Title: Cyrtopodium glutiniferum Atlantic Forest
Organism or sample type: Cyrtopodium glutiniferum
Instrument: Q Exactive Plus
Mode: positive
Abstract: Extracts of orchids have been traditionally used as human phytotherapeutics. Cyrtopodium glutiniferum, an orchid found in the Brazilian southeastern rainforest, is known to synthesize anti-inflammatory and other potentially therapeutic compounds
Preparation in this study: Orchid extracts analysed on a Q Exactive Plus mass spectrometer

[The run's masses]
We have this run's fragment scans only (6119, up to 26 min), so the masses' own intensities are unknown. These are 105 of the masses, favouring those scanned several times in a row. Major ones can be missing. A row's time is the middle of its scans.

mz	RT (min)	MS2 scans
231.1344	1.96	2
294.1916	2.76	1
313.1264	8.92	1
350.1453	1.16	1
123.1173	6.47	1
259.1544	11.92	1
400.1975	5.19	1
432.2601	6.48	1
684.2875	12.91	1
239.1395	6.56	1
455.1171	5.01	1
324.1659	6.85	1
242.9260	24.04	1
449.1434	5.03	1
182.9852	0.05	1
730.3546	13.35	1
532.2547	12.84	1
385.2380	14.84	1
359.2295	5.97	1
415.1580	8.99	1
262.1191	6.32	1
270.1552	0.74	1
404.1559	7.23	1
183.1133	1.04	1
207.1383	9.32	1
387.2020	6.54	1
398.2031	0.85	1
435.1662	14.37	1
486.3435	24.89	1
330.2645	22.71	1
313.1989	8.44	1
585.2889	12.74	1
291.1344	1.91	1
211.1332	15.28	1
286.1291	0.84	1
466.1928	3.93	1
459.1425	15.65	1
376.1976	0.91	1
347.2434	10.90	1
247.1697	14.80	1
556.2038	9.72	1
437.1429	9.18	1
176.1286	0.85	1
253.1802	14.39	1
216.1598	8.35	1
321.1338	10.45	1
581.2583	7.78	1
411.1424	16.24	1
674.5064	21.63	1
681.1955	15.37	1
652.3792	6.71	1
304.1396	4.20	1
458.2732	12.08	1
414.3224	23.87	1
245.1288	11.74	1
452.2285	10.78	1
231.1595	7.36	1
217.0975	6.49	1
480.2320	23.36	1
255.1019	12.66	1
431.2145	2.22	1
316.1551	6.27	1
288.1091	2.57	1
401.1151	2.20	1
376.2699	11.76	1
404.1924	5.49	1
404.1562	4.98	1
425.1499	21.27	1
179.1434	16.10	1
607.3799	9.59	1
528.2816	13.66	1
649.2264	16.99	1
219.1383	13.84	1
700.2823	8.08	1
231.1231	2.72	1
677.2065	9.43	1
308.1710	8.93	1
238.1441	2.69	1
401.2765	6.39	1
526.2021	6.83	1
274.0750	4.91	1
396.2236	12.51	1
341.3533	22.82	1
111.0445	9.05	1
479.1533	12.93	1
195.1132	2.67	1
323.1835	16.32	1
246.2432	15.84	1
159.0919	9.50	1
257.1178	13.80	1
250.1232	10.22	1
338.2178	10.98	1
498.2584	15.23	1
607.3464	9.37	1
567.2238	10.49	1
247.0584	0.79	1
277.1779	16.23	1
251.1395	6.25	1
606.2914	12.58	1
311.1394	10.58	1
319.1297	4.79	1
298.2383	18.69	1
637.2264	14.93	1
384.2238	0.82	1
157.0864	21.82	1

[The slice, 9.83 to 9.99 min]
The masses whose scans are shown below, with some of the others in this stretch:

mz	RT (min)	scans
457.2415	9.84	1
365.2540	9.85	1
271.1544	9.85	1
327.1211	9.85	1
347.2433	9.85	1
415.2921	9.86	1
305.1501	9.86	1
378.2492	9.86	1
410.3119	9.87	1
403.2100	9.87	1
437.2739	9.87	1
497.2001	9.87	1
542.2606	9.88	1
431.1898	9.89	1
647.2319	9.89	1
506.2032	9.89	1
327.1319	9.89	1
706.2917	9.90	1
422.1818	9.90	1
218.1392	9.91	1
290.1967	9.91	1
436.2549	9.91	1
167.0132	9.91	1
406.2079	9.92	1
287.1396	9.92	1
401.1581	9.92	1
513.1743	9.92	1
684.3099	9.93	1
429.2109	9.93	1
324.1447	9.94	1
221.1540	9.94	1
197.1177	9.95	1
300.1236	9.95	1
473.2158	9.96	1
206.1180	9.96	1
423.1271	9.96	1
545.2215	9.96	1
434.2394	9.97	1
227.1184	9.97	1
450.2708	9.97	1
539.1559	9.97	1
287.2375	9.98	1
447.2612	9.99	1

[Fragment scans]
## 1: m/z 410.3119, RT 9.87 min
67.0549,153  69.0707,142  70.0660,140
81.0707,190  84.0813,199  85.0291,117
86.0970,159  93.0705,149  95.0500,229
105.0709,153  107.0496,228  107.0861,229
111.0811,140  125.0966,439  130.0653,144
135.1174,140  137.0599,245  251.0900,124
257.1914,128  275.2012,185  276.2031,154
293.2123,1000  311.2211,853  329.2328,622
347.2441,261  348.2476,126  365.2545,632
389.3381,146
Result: Precursor loses C2H7N to 365.2545. Fragments with one fitting formula: 135.1174 C10H15+, 125.0966 C8H13O+, 111.0811 C7H11O+, 107.0861 C8H11+, 107.0496 C7H7O+, 105.0709 C8H9+, 95.0500 C6H7O+, 93.0705 C7H9+, 86.0970 C5H12N+, 85.0291 C4H5O2+, 84.0813 C5H10N+, 81.0707 C6H9+, 70.0660 C4H8N+, 69.0707 C5H9+, 67.0549 C5H7+.

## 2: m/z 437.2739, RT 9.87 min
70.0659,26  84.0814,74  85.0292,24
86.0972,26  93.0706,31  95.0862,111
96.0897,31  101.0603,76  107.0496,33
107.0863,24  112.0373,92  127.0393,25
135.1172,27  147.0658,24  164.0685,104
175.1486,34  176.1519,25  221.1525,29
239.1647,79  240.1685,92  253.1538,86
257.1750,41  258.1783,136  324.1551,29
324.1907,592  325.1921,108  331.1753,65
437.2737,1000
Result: C20H38N4NaO5+; most likely C20H38N4O5 as [M+Na]+. No structure assigned. Confidence 0.92. Class: Polypeptides. Another ion of the same compound would help confirm this.
Assigned peaks: 70.0659: C4H8N+; 84.0814: C5H10N+; 85.0292: C4H5O2+; 86.0972: C5H12N+; 93.0706: C7H9+; 95.0862: C7H11+; 101.0603: C5H9O2+; 107.0496: C7H7O+; 107.0863: C8H11+; 112.0373: C3H7NNaO2+; 127.0393: C6H7O3+; 135.1172: C10H15+; 164.0685: C7H11NNaO2+; 175.1486: C13H19+; 221.1525: C12H22NaO2+; 239.1647: C14H23O3+; 253.1538: C11H22N2NaO3+; 257.1750: C13H22N4Na+; 324.1551: C13H23N3NaO5+; 324.1907: C14H27N3NaO4+; 437.2737: C20H38N4NaO5+ (precursor)

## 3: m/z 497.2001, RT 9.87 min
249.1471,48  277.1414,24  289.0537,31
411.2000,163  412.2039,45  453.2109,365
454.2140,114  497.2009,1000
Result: C22H34NaO11+; most likely C22H34O11 as [M+Na]+. No structure assigned. Confidence 0.97.
Assigned peaks: 249.1471: C13H22NaO3+; 289.0537: C9H14NaO9+; 411.2000: C19H32NaO8+ (loss of C3H2O3); 453.2109: C21H34NaO9+ (loss of CO2); 497.2009: C22H34NaO11+ (precursor)

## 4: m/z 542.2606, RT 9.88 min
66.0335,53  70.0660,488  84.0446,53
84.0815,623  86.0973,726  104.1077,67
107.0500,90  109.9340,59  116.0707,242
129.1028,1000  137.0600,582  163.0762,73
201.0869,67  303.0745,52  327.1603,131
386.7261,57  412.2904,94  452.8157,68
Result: Composition C26H40NO11+; not identified further. Confidence 0.90.
Assigned peaks: 107.0500: C7H7O+; 137.0600: C8H9O2+; 163.0762: C10H11O2+

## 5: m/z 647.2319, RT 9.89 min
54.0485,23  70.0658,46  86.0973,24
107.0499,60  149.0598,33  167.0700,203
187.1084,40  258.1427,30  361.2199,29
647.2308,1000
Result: Fragments with one fitting formula: 107.0499 C7H7O+, 86.0973 C5H12N+, 70.0658 C4H8N+.

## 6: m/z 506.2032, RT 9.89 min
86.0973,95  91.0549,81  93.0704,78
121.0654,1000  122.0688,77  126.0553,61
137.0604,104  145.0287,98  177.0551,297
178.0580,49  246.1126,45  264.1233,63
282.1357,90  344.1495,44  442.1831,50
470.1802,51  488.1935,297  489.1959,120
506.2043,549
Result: Composition C25H32NO10+; not identified further. Confidence 0.93.
Assigned peaks: 86.0973: C5H12N+; 91.0549: C7H7+; 93.0704: C7H9+; 121.0654: C8H9O+; 126.0553: C6H8NO2+; 137.0604: C8H9O2+; 145.0287: C9H5O2+; 177.0551: C10H9O3+; 282.1357: C14H20NO5+; 488.1935: C25H30NO9+ (loss of H2O); 506.2043: C25H32NO10+ (precursor)

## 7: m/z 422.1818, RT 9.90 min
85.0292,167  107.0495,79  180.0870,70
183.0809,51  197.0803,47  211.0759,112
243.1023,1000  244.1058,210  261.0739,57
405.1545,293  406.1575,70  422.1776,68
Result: C21H28NO8+; most likely C21H24O8 as [M+NH4]+. No structure assigned. Confidence 0.99.
Assigned peaks: 85.0292: C4H5O2+; 107.0495: C7H7O+; 180.0870: C6H14NO5+; 183.0809: C13H11O+; 211.0759: C14H11O2+; 243.1023: C15H15O3+

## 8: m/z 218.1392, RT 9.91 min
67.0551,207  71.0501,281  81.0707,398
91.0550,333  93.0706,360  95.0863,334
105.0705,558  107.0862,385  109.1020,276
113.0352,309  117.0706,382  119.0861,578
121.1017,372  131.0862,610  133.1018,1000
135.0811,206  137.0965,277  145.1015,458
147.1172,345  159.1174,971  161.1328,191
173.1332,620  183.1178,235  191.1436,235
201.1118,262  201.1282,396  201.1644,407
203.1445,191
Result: Composition C10H20NO4+; not identified further. Another ion of the same compound would help confirm this.

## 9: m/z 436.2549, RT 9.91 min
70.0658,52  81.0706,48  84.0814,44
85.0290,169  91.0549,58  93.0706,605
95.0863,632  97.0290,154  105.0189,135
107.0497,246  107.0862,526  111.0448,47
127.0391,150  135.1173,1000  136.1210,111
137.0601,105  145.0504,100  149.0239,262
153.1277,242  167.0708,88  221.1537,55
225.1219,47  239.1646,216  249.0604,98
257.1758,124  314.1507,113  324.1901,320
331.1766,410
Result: C20H38NO9+; most likely C20H34O9 as [M+NH4]+. No structure assigned. Confidence 0.81.
Assigned peaks: 81.0706: C6H9+; 85.0290: C4H5O2+; 91.0549: C7H7+; 93.0706: C7H9+; 95.0863: C7H11+; 97.0290: C5H5O2+; 105.0189: C3H5O4+; 107.0497: C7H7O+; 107.0862: C8H11+; 111.0448: C6H7O2+; 127.0391: C6H7O3+; 135.1173: C10H15+; 137.0601: C8H9O2+; 145.0504: C6H9O4+; 149.0239: C8H5O3+; 153.1277: C10H17O+; 167.0708: C9H11O3+; 239.1646: C14H23O3+; 257.1758: C14H25O4+; 331.1766: C16H27O7+

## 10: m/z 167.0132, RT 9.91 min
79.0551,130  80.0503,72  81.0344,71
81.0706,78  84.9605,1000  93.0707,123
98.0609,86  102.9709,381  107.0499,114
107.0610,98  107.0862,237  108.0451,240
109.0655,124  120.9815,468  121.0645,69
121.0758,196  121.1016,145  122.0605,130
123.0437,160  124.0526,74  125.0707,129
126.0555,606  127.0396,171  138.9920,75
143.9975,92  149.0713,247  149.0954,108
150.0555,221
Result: No annotation.

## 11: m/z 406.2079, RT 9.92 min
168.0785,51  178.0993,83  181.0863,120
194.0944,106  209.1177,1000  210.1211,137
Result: C18H32NO9+; most likely C18H28O9 as [M+NH4]+. No structure assigned. Confidence 0.98.
Assigned peaks: 181.0863: C10H13O3+; 194.0944: C11H14O3+•; 209.1177: C12H17O3+

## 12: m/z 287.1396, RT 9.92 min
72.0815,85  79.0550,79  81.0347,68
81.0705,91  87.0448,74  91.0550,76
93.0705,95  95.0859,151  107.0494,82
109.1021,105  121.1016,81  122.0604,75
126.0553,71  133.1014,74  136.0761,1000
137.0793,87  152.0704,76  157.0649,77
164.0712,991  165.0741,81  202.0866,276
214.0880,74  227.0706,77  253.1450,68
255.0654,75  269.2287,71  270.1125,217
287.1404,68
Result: Composition C16H19N2O3+; not identified further. Confidence 0.99.
Assigned peaks: 72.0815: C4H10N+; 79.0550: C6H7+; 81.0347: C5H5O+; 81.0705: C6H9+; 87.0448: C4H7O2+; 91.0550: C7H7+; 93.0705: C7H9+; 95.0859: C7H11+; 107.0494: C7H7O+; 109.1021: C8H13+; 121.1016: C9H13+; 122.0604: C7H8NO+; 126.0553: C6H8NO2+; 133.1014: C10H13+; 136.0761: C8H10NO+; 157.0649: C11H9O+; 164.0712: C9H10NO2+; 202.0866: C12H12NO2+ (loss of C4H7NO); 214.0880: C13H12NO2+ (loss of C3H7NO); 227.0706: C14H11O3+ (loss of C2H8N2); 287.1404: C16H19N2O3+ (precursor)

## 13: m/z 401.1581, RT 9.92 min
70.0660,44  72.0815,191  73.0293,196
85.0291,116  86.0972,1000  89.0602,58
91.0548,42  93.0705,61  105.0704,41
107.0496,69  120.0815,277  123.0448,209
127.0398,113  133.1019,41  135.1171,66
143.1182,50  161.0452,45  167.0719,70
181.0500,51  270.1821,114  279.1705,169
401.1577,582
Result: Fragments with one fitting formula: 143.1182 C7H15N2O+, 135.1171 C10H15+, 127.0398 C6H7O3+, 123.0448 C7H7O2+, 120.0815 C8H10N+, 107.0496 C7H7O+, 93.0705 C7H9+, 89.0602 C4H9O2+, 86.0972 C5H12N+, 85.0291 C4H5O2+, 73.0293 C3H5O2+, 72.0815 C4H10N+. Candidate ion formulas, none certain: C18H21N6O5+, score 0.10.

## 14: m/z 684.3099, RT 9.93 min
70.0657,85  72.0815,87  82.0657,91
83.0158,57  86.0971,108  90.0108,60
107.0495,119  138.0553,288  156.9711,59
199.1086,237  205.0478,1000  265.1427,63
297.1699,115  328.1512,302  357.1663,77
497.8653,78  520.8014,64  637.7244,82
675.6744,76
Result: Fragments with one fitting formula: 138.0553 C7H8NO2+, 107.0495 C7H7O+, 86.0971 C5H12N+, 82.0657 C5H8N+, 72.0815 C4H10N+, 70.0657 C4H8N+.

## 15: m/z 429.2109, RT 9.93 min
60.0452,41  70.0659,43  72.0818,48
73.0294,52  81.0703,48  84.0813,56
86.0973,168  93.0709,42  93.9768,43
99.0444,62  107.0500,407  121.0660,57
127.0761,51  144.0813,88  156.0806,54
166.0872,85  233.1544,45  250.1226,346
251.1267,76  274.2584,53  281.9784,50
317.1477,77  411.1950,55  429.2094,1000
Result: Fragments with one fitting formula: 166.0872 C9H12NO2+, 144.0813 C10H10N+, 127.0761 C7H11O2+, 107.0500 C7H7O+, 99.0444 C5H7O2+, 93.0709 C7H9+, 86.0973 C5H12N+, 84.0813 C5H10N+, 81.0703 C6H9+, 70.0659 C4H8N+, 60.0452 C2H6NO+.

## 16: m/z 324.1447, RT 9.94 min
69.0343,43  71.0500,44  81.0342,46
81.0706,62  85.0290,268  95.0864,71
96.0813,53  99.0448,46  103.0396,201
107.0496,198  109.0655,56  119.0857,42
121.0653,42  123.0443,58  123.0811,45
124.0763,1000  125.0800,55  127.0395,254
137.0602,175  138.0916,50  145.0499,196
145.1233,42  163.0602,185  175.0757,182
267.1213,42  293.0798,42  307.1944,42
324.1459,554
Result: Composition C16H22NO6+; not identified further. Confidence 0.93.
Assigned peaks: 69.0343: C4H5O+; 71.0500: C4H7O+; 81.0342: C5H5O+; 81.0706: C6H9+; 85.0290: C4H5O2+; 95.0864: C7H11+; 96.0813: C6H10N+; 99.0448: C5H7O2+; 103.0396: C4H7O3+; 107.0496: C7H7O+; 109.0655: C7H9O+; 119.0857: C9H11+; 121.0653: C8H9O+; 123.0443: C7H7O2+; 123.0811: C8H11O+; 124.0763: C7H10NO+; 127.0395: C6H7O3+; 137.0602: C8H9O2+; 138.0916: C8H12NO+; 145.0499: C6H9O4+; 145.1233: C8H17O2+; 163.0602: C6H11O5+; 175.0757: C11H11O2+; 324.1459: C16H22NO6+ (precursor)

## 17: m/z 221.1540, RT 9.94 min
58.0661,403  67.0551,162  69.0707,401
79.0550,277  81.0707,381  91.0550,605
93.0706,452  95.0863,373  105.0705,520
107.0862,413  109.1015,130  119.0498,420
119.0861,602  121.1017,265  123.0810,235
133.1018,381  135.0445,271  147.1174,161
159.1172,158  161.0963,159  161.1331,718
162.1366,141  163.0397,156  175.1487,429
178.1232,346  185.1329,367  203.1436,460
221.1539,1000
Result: Composition C14H21O2+; not identified further. Confidence 1.00.
Assigned peaks: 67.0551: C5H7+; 69.0707: C5H9+; 79.0550: C6H7+; 81.0707: C6H9+; 91.0550: C7H7+; 93.0706: C7H9+; 95.0863: C7H11+; 105.0705: C8H9+; 107.0862: C8H11+; 109.1015: C8H13+; 119.0498: C8H7O+; 119.0861: C9H11+; 121.1017: C9H13+; 123.0810: C8H11O+ (loss of C6H10O); 133.1018: C10H13+ (loss of C4H8O2); 135.0445: C8H7O2+ (loss of C6H14); 147.1174: C11H15+ (loss of C3H6O2); 159.1172: C12H15+ (loss of C2H6O2); 161.0963: C11H13O+ (loss of C3H8O); 161.1331: C12H17+ (loss of C2H4O2); 175.1487: C13H19+ (loss of CH2O2); 185.1329: C14H17+ (loss of 2 H2O); 203.1436: C14H19O+ (loss of H2O); 221.1539: C14H21O2+ (precursor)

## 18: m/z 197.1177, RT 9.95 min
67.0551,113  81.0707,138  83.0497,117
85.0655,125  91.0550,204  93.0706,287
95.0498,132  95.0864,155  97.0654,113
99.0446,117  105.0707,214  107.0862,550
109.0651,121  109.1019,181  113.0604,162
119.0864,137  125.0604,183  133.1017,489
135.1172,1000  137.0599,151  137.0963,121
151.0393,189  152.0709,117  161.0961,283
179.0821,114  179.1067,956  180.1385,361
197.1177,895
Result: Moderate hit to Loliolide, CC1(C)CC(O)CC2(C)OC(=O)C=C12; C11H16O3 as [M+H]+. The formula is firmer than the structure. Belongs to Benzofurans.
Assigned peaks: 81.0707: C6H9+; 83.0497: C5H7O+; 91.0550: C7H7+; 93.0706: C7H9+; 95.0498: C6H7O+; 95.0864: C7H11+; 99.0446: C5H7O2+ (loss of C6H10O); 105.0707: C8H9+ (loss of C3H8O3); 107.0862: C8H11+ (loss of C3H6O3); 109.0651: C7H9O+ (loss of C4H8O2); 109.1019: C8H13+ (loss of C3H4O3); 113.0604: C6H9O2+ (loss of C5H8O); 119.0864: C9H11+ (loss of C2H6O3); 133.1017: C10H13+ (loss of CH2O2 + H2O); 135.1172: C10H15+ (loss of CH2O3); 137.0599: C8H9O2+ (loss of C3H8O); 137.0963: C9H13O+ (loss of C2H4O2); 161.0961: C11H13O+ (loss of 2 H2O); 179.1067: C11H15O2+ (loss of H2O); 197.1177: C11H17O3+ (precursor)

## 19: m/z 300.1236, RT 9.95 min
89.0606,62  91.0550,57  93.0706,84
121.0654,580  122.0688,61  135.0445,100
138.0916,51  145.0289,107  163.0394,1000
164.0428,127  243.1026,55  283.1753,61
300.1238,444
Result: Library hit: n-trans-caffeoyltyramine; C17H17NO4; [M+H]+; c1cc(CCNC(=O)C=Cc2ccc(O)c(O)c2)ccc1O. Belongs to Phenylpropanoids and polyketides > Cinnamic acids and derivatives.
Assigned peaks: 91.0550: C7H7+ benzyl/tropylium; 93.0706: C7H9+; 121.0654: C8H9O+ (piece *CCc1ccc(O)cc1); 135.0445: C8H7O2+ (piece *C=Cc1ccc(O)c(O)c1); 138.0916: C8H12NO+ (piece *NCCc1ccc(O)cc1); 145.0289: C9H5O2+; 163.0394: C9H7O3+ caffeoyl acylium; 300.1238: C17H18NO4+ (precursor)

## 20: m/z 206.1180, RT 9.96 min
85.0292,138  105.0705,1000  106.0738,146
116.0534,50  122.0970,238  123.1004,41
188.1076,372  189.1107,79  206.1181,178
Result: Composition C12H16NO2+; not identified further. Confidence 1.00.
Assigned peaks: 85.0292: C4H5O2+; 105.0705: C8H9+; 122.0970: C8H12N+ (loss of C4H4O2); 188.1076: C12H14NO+ (loss of H2O); 206.1181: C12H16NO2+ (precursor)

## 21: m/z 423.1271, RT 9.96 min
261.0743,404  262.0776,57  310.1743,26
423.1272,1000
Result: C18H24NaO10+; most likely C18H24O10 as [M+Na]+. No structure assigned. Confidence 0.88.
Assigned peaks: 261.0743: C12H14NaO5+; 423.1272: C18H24NaO10+ (precursor)

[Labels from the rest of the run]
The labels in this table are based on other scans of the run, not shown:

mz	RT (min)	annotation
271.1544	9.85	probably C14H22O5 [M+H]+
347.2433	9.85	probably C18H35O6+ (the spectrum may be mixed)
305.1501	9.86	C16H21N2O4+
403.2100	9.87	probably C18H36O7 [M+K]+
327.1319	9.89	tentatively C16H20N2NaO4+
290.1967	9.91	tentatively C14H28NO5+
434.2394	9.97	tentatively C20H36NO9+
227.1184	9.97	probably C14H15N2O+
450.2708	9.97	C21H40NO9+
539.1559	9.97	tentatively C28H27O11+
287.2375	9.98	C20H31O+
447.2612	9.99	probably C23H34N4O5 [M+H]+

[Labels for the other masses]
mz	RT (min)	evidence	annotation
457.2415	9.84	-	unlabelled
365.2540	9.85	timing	probably [M+H]+ of the molecule that gives 403.2100 (C18H36O7)
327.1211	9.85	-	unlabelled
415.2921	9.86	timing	probably [M+H]+ of the molecule that gives 437.2739 (C20H38N4O5)
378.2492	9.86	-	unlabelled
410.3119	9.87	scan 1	unlabelled
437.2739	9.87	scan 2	probably C20H38N4O5 [M+Na]+
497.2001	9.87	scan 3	probably C22H34O11 [M+Na]+
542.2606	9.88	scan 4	C26H40NO11+
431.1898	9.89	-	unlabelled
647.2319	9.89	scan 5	unlabelled
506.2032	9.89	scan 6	C25H32NO10+
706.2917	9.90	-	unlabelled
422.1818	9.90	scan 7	probably C21H24O8 [M+NH4]+
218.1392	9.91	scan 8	probably C10H20NO4+
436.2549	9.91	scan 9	probably C20H34O9 [M+NH4]+
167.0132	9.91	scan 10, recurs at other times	unlabelled (perhaps background, or a peak's tail)
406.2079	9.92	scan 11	probably C18H28O9 [M+NH4]+
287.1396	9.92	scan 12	C16H19N2O3+
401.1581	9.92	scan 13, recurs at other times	unlabelled (perhaps background, or a peak's tail)
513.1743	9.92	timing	probably [M+K]+ of the molecule that gives 497.2001 (C22H34O11)
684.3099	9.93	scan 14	unlabelled
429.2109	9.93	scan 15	unlabelled
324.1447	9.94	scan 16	C16H22NO6+
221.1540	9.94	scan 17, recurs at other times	C14H21O2+ (perhaps background, or a peak's tail)
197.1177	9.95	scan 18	tentatively Loliolide or an isomer, C11H16O3 [M+H]+
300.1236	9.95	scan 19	putatively n-trans-caffeoyltyramine, C17H17NO4 [M+H]+
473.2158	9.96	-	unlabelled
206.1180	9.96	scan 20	C12H16NO2+
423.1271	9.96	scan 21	probably C18H24O10 [M+Na]+
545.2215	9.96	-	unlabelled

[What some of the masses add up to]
- At 9.87 min, 2 masses probably come from one molecule, C18H36O7: 403.2100 [M+K]+ and 365.2540 [M+H]+.
- At 9.87 min, 2 masses probably come from one molecule, C20H38N4O5: 437.2739 [M+Na]+ and 415.2921 [M+H]+.
- At 9.87 min, 2 masses probably come from one molecule, C22H34O11: 497.2001 [M+Na]+ and 513.1743 [M+K]+.